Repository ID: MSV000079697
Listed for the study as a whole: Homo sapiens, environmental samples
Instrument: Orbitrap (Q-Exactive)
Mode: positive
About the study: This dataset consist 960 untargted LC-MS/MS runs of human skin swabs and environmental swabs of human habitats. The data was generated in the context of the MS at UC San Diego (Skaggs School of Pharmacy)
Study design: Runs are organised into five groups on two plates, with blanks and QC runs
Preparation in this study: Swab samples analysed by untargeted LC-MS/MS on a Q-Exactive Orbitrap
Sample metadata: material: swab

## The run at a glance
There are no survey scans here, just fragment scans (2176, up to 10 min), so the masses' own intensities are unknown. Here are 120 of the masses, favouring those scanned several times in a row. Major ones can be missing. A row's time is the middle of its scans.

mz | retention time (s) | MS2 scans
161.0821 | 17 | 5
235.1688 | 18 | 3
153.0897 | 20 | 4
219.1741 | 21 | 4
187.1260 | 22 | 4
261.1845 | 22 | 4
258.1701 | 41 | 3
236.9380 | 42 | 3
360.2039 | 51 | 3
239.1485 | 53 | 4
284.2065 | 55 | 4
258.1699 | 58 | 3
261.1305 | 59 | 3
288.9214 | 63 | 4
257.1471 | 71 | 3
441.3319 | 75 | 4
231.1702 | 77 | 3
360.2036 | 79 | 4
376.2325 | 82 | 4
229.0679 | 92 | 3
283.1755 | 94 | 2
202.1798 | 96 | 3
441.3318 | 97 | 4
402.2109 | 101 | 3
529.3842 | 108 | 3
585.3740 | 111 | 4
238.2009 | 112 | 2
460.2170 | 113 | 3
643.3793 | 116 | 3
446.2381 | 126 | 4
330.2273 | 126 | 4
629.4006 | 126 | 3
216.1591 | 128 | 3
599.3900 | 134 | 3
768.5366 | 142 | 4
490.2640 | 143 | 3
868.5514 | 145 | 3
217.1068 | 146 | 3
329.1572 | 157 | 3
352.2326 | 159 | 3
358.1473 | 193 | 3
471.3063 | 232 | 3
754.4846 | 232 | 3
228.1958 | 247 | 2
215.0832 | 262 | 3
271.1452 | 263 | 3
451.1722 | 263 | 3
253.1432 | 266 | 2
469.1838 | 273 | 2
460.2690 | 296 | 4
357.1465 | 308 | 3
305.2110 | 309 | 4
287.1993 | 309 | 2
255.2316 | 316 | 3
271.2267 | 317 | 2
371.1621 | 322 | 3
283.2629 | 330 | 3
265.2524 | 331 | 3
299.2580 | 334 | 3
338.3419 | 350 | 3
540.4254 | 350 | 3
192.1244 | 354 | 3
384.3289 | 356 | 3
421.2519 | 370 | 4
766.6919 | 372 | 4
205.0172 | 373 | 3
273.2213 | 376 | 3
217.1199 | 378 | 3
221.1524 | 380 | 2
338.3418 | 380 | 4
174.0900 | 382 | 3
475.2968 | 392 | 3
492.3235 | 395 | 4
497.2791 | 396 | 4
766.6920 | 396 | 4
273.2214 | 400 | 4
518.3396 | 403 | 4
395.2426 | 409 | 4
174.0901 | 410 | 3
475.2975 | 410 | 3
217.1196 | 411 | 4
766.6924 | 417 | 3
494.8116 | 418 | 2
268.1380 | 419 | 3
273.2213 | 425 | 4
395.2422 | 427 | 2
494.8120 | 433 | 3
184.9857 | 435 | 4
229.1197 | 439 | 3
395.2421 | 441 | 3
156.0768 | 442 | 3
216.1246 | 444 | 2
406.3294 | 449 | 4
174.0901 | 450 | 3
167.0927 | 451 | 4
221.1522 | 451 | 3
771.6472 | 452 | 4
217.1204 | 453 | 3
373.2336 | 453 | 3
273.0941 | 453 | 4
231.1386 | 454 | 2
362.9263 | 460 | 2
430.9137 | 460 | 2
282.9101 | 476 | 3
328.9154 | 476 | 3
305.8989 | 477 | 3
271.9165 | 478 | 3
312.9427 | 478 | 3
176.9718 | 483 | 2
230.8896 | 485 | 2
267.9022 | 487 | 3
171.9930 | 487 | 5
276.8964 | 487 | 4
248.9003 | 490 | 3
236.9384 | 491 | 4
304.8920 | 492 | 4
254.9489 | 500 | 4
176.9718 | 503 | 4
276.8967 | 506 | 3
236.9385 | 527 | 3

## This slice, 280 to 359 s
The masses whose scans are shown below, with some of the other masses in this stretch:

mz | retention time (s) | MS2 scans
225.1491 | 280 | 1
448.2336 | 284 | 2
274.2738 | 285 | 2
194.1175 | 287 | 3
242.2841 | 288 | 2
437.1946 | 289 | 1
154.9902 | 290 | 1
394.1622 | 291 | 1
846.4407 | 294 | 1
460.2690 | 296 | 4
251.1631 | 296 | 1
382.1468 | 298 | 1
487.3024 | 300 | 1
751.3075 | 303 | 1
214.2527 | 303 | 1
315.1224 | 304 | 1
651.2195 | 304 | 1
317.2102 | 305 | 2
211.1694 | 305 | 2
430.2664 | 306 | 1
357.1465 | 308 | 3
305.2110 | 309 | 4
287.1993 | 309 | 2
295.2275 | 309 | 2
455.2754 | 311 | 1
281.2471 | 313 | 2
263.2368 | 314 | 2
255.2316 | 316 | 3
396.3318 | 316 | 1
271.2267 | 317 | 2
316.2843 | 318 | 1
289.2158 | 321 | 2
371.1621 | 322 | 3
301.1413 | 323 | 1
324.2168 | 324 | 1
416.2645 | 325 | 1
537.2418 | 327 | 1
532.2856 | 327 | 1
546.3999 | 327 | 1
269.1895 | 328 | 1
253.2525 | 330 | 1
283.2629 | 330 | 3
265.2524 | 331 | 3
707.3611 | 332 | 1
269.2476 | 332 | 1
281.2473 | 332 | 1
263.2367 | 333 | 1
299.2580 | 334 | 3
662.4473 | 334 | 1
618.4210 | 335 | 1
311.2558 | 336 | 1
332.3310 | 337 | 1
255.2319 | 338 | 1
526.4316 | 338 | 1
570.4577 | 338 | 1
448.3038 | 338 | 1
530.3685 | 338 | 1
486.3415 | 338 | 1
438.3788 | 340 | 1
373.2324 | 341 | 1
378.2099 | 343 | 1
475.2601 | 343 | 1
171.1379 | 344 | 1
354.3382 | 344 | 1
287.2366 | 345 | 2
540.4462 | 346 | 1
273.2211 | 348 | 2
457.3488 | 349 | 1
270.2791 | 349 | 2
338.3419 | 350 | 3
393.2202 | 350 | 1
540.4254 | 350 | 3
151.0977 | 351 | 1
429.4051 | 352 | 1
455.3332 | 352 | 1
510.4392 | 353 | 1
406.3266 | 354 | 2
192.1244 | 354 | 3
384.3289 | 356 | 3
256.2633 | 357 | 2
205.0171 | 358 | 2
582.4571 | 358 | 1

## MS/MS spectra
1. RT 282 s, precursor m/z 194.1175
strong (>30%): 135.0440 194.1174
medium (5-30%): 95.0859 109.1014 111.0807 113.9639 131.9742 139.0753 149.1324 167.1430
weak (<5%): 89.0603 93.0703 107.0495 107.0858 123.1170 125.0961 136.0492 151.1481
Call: Ion C11H16NO2+, likely [M]+ of C11H16NO2; structure open. Confidence 0.76.
Assigned peaks: m/z 194.1174 precursor; m/z 139.0753 C8H11O2+ loss of C3H5N; m/z 135.0440 C8H7O2+ loss of C3H9N; m/z 125.0961 C8H13O+ loss of C3H3NO; m/z 123.1170 C9H15+ loss of C2HNO2; m/z 111.0807 C7H11O+ loss of C4H5NO; m/z 109.1014 C8H13+ loss of C3H3NO2; m/z 107.0858 C8H11+ loss of C3H5NO2; m/z 107.0495 C7H7O+ loss of C4H9NO; m/z 95.0859 C7H11+ loss of C4H5NO2; m/z 93.0703 C7H9+
Structure candidates for C11H16NO2 [M]+, most likely first: (4-carboxyphenyl)methyl-trimethylazanium, C[N+](C)(C)Cc1ccc(C(=O)O)cc1 (46%); none of these (54%)

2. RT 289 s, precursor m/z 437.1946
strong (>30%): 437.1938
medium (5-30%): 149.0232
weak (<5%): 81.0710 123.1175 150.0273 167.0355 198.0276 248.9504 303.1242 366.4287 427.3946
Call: Tentative composition C24H30NaO6+. A better scan would help confirm this. Confidence 0.57.
Assigned peaks: m/z 437.1938 precursor; m/z 303.1242 C17H19O5+; m/z 149.0232 C8H5O3+; m/z 123.1175 C9H15+; m/z 81.0710 C6H9+

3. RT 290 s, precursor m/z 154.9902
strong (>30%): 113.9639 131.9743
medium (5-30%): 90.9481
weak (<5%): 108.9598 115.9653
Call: Likely inorganic or metal-containing ion. Confidence 0.80.

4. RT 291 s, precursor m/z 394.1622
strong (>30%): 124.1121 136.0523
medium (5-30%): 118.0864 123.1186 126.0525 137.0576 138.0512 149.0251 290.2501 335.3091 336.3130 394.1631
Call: Tentative composition C21H25NNaO5+. Another ion of the same compound would help confirm this. Confidence 0.53.
Assigned peaks: m/z 394.1631 precursor; m/z 136.0523 C8H8O2+•; m/z 126.0525 C4H9NNaO2+; m/z 124.1121 C8H14N+; m/z 118.0864 C5H12NO2+

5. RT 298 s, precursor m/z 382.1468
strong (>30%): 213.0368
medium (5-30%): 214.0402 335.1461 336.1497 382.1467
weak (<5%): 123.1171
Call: Tentative composition C16H25NNaO8+. Confidence 0.64.
Assigned peaks: m/z 382.1467 precursor; m/z 213.0368 C7H10NaO6+; m/z 123.1171 C9H15+

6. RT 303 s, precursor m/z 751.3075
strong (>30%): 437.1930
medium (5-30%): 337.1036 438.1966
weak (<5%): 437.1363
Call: Formula candidates: C40H51N2O8S2+, score 0.50. Top candidate: [M+H]+ of C40H50N2O8S2. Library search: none.

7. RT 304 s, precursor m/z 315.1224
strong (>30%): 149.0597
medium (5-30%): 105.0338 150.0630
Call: Likely Diethylene glycol dibenzoate, O=C(OCCOCCOC(=O)c1ccccc1)c1ccccc1 or a close isomer (C18H18O5, [M+H]+). Confidence 0.89.
Assigned peaks: m/z 149.0597 C9H9O2+; m/z 105.0338 C7H5O+
Structure candidates for C18H18O5 [M+H]+, most likely first: Diethylene glycol dibenzoate, O=C(OCCOCCOC(=O)c1ccccc1)c1ccccc1 (42%); none of these (58%)

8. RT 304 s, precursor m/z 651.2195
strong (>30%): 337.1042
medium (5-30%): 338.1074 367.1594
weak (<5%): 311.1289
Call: Comes out with scan 7, and the two masses fit one molecule, C18H18O5, as [M+H]+ there and [2M+Na]+ here. So this ion is probably C36H36NaO10+.

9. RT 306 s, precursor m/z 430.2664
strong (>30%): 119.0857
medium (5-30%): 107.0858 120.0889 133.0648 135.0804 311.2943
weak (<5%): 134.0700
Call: Small ions: 135.0804 C9H11O+, 119.0857 C9H11+, 107.0858 C8H11+. No formula scored well. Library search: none.

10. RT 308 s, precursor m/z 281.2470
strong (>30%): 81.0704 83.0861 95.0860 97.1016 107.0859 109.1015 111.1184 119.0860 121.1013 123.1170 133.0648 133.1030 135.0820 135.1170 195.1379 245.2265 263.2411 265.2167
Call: Ion formula C18H33O2+; adduct and structure open. Confidence 1.00.
Assigned peaks: m/z 265.2167 C17H29O2+ loss of CH4; m/z 245.2265 C18H29+ loss of 2 H2O; m/z 195.1379 C12H19O2+ loss of C6H14; m/z 135.1170 C10H15+; m/z 123.1170 C9H15+; m/z 121.1013 C9H13+; m/z 119.0860 C9H11+; m/z 109.1015 C8H13+; m/z 107.0859 C8H11+; m/z 97.1016 C7H13+; m/z 95.0860 C7H11+; m/z 83.0861 C6H11+; m/z 81.0704 C6H9+

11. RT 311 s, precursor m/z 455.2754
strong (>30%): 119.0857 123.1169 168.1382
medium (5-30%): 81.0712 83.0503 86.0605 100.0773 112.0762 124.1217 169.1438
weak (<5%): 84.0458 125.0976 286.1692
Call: Small ions: 123.1169 C9H15+, 119.0857 C9H11+, 112.0762 C6H10NO+, 86.0605 C4H8NO+. Formula candidates: C23H39N2O7+, score 0.18. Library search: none.

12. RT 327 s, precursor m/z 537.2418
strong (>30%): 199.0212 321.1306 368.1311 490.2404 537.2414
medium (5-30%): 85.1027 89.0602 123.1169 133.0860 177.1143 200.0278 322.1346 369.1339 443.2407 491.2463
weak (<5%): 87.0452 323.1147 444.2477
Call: Small ions: 133.0860 C6H13O3+, 123.1169 C9H15+, 89.0602 C4H9O2+. Commonly read as 133.0860 (polyethylene glycol unit), 89.0602 (polyethylene glycol unit), though other structures fit. No formula scored well. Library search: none.

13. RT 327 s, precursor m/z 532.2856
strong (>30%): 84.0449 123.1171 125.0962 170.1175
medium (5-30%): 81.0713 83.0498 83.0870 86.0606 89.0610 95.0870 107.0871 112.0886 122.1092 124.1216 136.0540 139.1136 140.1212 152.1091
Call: Small ions: 125.0962 C8H13O+, 123.1171 C9H15+, 86.0606 C4H8NO+, 84.0449 C4H6NO+, 83.0498 C5H7O+. Commonly read as 84.0449 (glutamate or glutamine fragment), though other structures fit. No formula scored well. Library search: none.

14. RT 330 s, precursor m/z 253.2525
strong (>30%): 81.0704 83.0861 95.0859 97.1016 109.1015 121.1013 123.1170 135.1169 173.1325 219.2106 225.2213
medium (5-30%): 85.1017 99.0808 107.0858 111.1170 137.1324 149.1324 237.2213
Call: Ion formula C17H33O+; adduct and structure open. Confidence 1.00.
Assigned peaks: m/z 237.2213 C16H29O+ loss of CH4; m/z 225.2213 C15H29O+ loss of C2H4; m/z 219.2106 C16H27+; m/z 137.1324 C10H17+; m/z 135.1169 C10H15+; m/z 123.1170 C9H15+; m/z 121.1013 C9H13+; m/z 111.1170 C8H15+; m/z 109.1015 C8H13+; m/z 107.0858 C8H11+; m/z 99.0808 C6H11O+; m/z 97.1016 C7H13+; m/z 95.0859 C7H11+; m/z 85.1017 C6H13+; m/z 83.0861 C6H11+; m/z 81.0704 C6H9+

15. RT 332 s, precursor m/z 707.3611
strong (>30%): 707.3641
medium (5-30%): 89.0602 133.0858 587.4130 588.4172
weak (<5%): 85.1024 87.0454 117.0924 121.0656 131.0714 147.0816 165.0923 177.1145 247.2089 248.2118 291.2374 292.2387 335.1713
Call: Small ions: 133.0858 C6H13O3+, 121.0656 C8H9O+, 89.0602 C4H9O2+. Commonly read as 133.0858 (polyethylene glycol unit), 89.0602 (polyethylene glycol unit), though other structures fit. No formula scored well. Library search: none.

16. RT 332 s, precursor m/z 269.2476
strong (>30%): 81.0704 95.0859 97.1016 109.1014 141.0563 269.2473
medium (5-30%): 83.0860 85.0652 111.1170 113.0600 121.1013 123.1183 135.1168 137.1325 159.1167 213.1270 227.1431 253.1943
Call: Ion formula C17H33O2+; adduct and structure open. Confidence 0.99.
Assigned peaks: m/z 269.2473 precursor; m/z 137.1325 C10H17+; m/z 135.1168 C10H15+; m/z 121.1013 C9H13+; m/z 113.0600 C6H9O2+; m/z 111.1170 C8H15+; m/z 109.1014 C8H13+; m/z 97.1016 C7H13+; m/z 95.0859 C7H11+; m/z 85.0652 C5H9O+; m/z 83.0860 C6H11+; m/z 81.0704 C6H9+

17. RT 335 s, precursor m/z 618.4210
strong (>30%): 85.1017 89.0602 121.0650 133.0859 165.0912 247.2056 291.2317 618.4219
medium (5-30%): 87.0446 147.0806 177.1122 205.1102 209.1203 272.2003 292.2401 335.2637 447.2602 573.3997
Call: Ion C32H60NO10+, likely [M+NH4]+ of C32H56O10; structure open. Confidence 0.98.
Assigned peaks: m/z 618.4219 precursor; m/z 573.3997 C31H57O9+ loss of CH3NO; m/z 447.2602 C22H39O9+; m/z 292.2401 C19H32O2+•; m/z 291.2317 C19H31O2+; m/z 247.2056 C17H27O+; m/z 209.1203 C15H15N+•; m/z 205.1102 C12H15NO2+•; m/z 177.1122 C8H17O4+; m/z 165.0912 C10H13O2+; m/z 147.0806 C10H11O+; m/z 133.0859 C6H13O3+; m/z 121.0650 C8H9O+; m/z 89.0602 C4H9O2+; m/z 87.0446 C4H7O2+; m/z 85.1017 C6H13+

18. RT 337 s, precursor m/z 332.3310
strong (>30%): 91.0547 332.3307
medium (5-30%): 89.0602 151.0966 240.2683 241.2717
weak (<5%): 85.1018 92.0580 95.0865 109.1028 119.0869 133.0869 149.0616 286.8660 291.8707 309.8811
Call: [M]+ of C23H42N: Benzyl-dimethyl-tetradecylammonium, CCCCCCCCCCCCCC[N+](C)(C)Cc1ccccc1, or an isomer much like it. Confidence 0.90. Class: Benzene and substituted derivatives.
Assigned peaks: m/z 332.3307 precursor; m/z 240.2683 C16H34N+ loss of C7H8; m/z 95.0865 C7H11+; m/z 91.0547 C7H7+; m/z 85.1018 C6H13+

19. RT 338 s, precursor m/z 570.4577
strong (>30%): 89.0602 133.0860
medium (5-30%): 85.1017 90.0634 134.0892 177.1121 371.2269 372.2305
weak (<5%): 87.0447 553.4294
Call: Ion C29H64NO9+, likely [M+NH4]+ of C29H60O9; structure open. Confidence 0.96. Class: Organooxygen compounds.
Assigned peaks: m/z 177.1121 C8H17O4+; m/z 133.0860 C6H13O3+; m/z 89.0602 C4H9O2+; m/z 87.0447 C4H7O2+; m/z 85.1017 C6H13+
Structure candidates for C29H60O9 [M+NH4]+, most likely first: CCCCCCCCCCCC(C)OCCOCCOCCOCCOCCOCCOCCOCCO (26%); CCCCCCCCCCCCCOCCOCCOCCOCCOCCOCCOCCOCCO (14%); CCCCCCCCCCC(CC)OCCOCCOCCOCCOCCOCCOCCOCCO (in silico) (4%); CCCCCCC(CCCCCC)OCCOCCOCCOCCOCCOCCOCCOCCO (in silico) (3%); none of these (53%)

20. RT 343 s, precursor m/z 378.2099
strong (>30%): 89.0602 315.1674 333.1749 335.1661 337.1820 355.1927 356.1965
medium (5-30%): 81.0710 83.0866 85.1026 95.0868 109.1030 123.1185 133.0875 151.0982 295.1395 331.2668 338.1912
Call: Small ions: 151.0982 C7H11N4+, 89.0602 C4H9O2+. Commonly read as 89.0602 (polyethylene glycol unit), though other structures fit. No formula scored well. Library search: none.

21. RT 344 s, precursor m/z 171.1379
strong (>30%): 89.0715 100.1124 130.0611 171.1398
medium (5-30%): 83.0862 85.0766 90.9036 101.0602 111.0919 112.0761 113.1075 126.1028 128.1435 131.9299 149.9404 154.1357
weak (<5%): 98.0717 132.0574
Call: Tentative composition C10H19O2+. Possibly formed in the source. Much of the strong signal is not assigned to this ion.

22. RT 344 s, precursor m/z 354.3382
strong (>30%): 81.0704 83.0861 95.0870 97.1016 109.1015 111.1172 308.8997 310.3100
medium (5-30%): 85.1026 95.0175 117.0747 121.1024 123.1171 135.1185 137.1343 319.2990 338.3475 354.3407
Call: Small ions: 123.1171 C9H15+, 111.1172 C8H15+, 109.1015 C8H13+, 97.1016 C7H13+, 83.0861 C6H11+, 81.0704 C6H9+. No formula scored well. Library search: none.

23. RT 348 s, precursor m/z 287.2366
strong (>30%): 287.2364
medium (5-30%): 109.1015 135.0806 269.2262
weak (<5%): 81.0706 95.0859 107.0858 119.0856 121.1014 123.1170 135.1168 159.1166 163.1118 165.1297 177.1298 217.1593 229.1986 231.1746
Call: Ion formula C20H31O+; adduct and structure open. Confidence 1.00.
Assigned peaks: m/z 287.2364 precursor; m/z 269.2262 C20H29+ loss of H2O; m/z 231.1746 C16H23O+ loss of C4H8; m/z 217.1593 C15H21O+ loss of C5H10; m/z 163.1118 C11H15O+; m/z 159.1166 C12H15+; m/z 135.1168 C10H15+; m/z 135.0806 C9H11O+; m/z 123.1170 C9H15+; m/z 121.1014 C9H13+; m/z 119.0856 C9H11+; m/z 109.1015 C8H13+; m/z 107.0858 C8H11+; m/z 95.0859 C7H11+; m/z 81.0706 C6H9+

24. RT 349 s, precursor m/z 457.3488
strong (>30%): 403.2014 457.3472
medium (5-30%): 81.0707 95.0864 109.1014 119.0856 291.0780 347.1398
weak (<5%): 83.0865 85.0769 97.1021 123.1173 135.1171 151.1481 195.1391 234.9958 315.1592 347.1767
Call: Small ions: 151.1481 C11H19+, 135.1171 C10H15+, 123.1173 C9H15+, 119.0856 C9H11+, 109.1014 C8H13+, 95.0864 C7H11+, 81.0707 C6H9+. No formula scored well. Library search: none.

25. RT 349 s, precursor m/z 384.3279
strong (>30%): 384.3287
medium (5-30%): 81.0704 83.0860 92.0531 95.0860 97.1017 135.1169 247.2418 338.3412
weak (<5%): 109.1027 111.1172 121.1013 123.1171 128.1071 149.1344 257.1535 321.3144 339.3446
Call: Small ions: 135.1169 C10H15+, 128.1071 C7H14NO+, 123.1171 C9H15+, 121.1013 C9H13+, 111.1172 C8H15+, 97.1017 C7H13+, 95.0860 C7H11+, 83.0860 C6H11+, 81.0704 C6H9+. No formula scored well. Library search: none.

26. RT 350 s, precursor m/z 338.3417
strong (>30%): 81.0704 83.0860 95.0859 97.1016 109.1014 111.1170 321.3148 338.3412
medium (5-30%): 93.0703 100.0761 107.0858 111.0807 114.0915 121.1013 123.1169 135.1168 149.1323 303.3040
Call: Ion formula C22H44NO+; adduct and structure open. Confidence 1.00. Class: Fatty Acyls.
Assigned peaks: m/z 338.3412 precursor; m/z 321.3148 C22H41O+ loss of NH3; m/z 149.1323 C11H17+; m/z 135.1168 C10H15+; m/z 123.1169 C9H15+; m/z 121.1013 C9H13+; m/z 114.0915 C6H12NO+; m/z 111.1170 C8H15+; m/z 111.0807 C7H11O+; m/z 109.1014 C8H13+; m/z 107.0858 C8H11+; m/z 100.0761 C5H10NO+; m/z 97.1016 C7H13+; m/z 95.0859 C7H11+; m/z 93.0703 C7H9+; m/z 83.0860 C6H11+; m/z 81.0704 C6H9+

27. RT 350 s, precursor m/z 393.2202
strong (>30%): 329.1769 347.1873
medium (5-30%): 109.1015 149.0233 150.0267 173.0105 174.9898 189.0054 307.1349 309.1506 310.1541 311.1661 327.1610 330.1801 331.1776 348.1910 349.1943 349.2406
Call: Reads as calcium adduct ion (CaC15H37N4O3S+). Confidence 0.57.

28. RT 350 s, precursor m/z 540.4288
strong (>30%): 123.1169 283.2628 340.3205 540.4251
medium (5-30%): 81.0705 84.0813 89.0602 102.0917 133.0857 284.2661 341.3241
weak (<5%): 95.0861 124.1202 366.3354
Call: Small ions: 123.1169 C9H15+, 102.0917 C5H12NO+, 89.0602 C4H9O2+, 84.0813 C5H10N+, 81.0705 C6H9+. No formula scored well. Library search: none.

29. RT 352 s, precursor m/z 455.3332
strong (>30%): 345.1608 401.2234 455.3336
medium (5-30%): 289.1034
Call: Tentative composition C24H48NaO6+. Another ion of the same compound would help confirm this. Much of the strong signal is not assigned to this ion.

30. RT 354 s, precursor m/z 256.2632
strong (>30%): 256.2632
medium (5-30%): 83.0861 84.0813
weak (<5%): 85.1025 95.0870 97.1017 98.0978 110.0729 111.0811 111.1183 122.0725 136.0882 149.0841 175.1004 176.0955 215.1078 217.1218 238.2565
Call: Ion formula C16H34NO+; adduct and structure open. Confidence 0.95.
Assigned peaks: m/z 256.2632 precursor; m/z 111.0811 C7H11O+; m/z 97.1017 C7H13+; m/z 84.0813 C5H10N+; m/z 83.0861 C6H11+

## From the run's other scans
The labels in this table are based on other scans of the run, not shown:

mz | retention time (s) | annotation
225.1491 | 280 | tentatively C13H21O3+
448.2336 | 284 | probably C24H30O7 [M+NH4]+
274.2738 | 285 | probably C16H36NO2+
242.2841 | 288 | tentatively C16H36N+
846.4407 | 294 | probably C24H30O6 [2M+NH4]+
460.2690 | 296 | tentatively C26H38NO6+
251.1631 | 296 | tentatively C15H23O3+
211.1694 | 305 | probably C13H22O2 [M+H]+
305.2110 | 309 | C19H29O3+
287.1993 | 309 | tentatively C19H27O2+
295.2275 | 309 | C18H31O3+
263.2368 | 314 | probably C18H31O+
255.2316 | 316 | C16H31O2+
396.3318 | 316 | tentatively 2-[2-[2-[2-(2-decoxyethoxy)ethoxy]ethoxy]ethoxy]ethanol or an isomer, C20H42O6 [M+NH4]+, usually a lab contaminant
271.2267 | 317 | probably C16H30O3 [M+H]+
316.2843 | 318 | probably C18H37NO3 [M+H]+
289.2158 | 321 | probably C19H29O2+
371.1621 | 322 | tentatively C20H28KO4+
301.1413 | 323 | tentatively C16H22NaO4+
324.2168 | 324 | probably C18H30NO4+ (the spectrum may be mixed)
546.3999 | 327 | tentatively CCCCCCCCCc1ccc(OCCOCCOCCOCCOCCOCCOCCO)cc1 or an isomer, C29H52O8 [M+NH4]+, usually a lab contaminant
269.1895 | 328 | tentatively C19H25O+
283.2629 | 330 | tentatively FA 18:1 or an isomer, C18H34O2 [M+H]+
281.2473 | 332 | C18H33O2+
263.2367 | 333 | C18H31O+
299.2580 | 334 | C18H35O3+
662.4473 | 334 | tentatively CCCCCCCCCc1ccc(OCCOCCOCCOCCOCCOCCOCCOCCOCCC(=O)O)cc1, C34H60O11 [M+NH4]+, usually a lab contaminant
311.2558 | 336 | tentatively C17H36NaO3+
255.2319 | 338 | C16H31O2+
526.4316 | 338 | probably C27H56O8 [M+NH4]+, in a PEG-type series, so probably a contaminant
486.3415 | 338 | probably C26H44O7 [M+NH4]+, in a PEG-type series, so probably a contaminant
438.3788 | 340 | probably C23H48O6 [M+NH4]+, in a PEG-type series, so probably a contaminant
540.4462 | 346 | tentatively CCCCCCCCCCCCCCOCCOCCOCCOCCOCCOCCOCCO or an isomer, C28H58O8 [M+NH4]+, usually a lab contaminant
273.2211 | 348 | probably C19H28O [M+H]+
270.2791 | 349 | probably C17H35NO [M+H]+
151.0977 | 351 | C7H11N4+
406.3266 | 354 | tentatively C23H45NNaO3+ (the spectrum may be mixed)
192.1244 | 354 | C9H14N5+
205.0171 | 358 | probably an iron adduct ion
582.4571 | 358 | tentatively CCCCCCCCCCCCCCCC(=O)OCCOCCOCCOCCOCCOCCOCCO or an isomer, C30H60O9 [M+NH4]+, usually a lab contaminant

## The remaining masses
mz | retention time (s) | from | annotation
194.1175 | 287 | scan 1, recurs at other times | probably C11H16NO2 [M]+ (perhaps background, or a peak's tail)
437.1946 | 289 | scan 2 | tentatively C24H30NaO6+
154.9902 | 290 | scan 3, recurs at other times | probably an inorganic or metal-containing ion (perhaps background, or a peak's tail)
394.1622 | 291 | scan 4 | tentatively C21H25NNaO5+
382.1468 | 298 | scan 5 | tentatively C16H25NNaO8+
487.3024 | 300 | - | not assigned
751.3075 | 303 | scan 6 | not assigned
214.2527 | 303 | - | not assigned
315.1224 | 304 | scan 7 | likely Diethylene glycol dibenzoate or an isomer, C18H18O5 [M+H]+, usually a lab contaminant
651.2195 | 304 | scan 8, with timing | probably [2M+Na]+ of the molecule that gives 315.1224 (likely Diethylene glycol dibenzoate or an isomer), usually a lab contaminant
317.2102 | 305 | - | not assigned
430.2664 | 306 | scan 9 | not assigned
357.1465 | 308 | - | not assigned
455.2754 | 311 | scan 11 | not assigned
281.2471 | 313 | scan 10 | C18H33O2+
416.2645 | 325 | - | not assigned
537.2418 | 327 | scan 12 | not assigned
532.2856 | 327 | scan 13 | not assigned
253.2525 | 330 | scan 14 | C17H33O+
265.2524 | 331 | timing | probably [M+H-H2O]+ of the molecule that gives 283.2629 (tentatively FA 18:1 or an isomer)
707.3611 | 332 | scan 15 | not assigned
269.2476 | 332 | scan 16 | C17H33O2+
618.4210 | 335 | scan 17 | probably C32H56O10 [M+NH4]+, in a PEG-type series, so probably a contaminant
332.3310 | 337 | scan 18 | Benzyl-dimethyl-tetradecylammonium or an isomer, C23H42N [M]+, usually a lab contaminant
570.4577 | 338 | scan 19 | probably C29H60O9 [M+NH4]+, in a PEG-type series, so probably a contaminant
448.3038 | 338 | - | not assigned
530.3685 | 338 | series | probably an ethoxylated polymer, one of a series 44.026 Da apart in neutral mass
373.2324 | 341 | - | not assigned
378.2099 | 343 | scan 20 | not assigned
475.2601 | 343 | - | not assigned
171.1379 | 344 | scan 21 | tentatively C10H19O2+ (the spectrum may be mixed)
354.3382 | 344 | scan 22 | not assigned
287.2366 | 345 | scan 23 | C20H31O+
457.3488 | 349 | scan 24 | not assigned
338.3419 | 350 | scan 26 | C22H44NO+
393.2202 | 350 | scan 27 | probably a calcium adduct ion
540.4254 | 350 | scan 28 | not assigned
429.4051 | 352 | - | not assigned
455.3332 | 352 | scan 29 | tentatively C24H48NaO6+ (the spectrum may be mixed)
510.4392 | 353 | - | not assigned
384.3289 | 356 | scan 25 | not assigned
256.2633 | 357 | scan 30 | C16H34NO+

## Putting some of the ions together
- At 304 s, 2 masses probably come from one molecule, likely Diethylene glycol dibenzoate or an isomer (C18H18O5), usually a lab contaminant: 315.1224 [M+H]+ and 651.2195 [2M+Na]+.
- At 330 s, 2 masses probably come from one molecule, tentatively FA 18:1 or an isomer (C18H34O2): 283.2629 [M+H]+ and 265.2524 [M+H-H2O]+.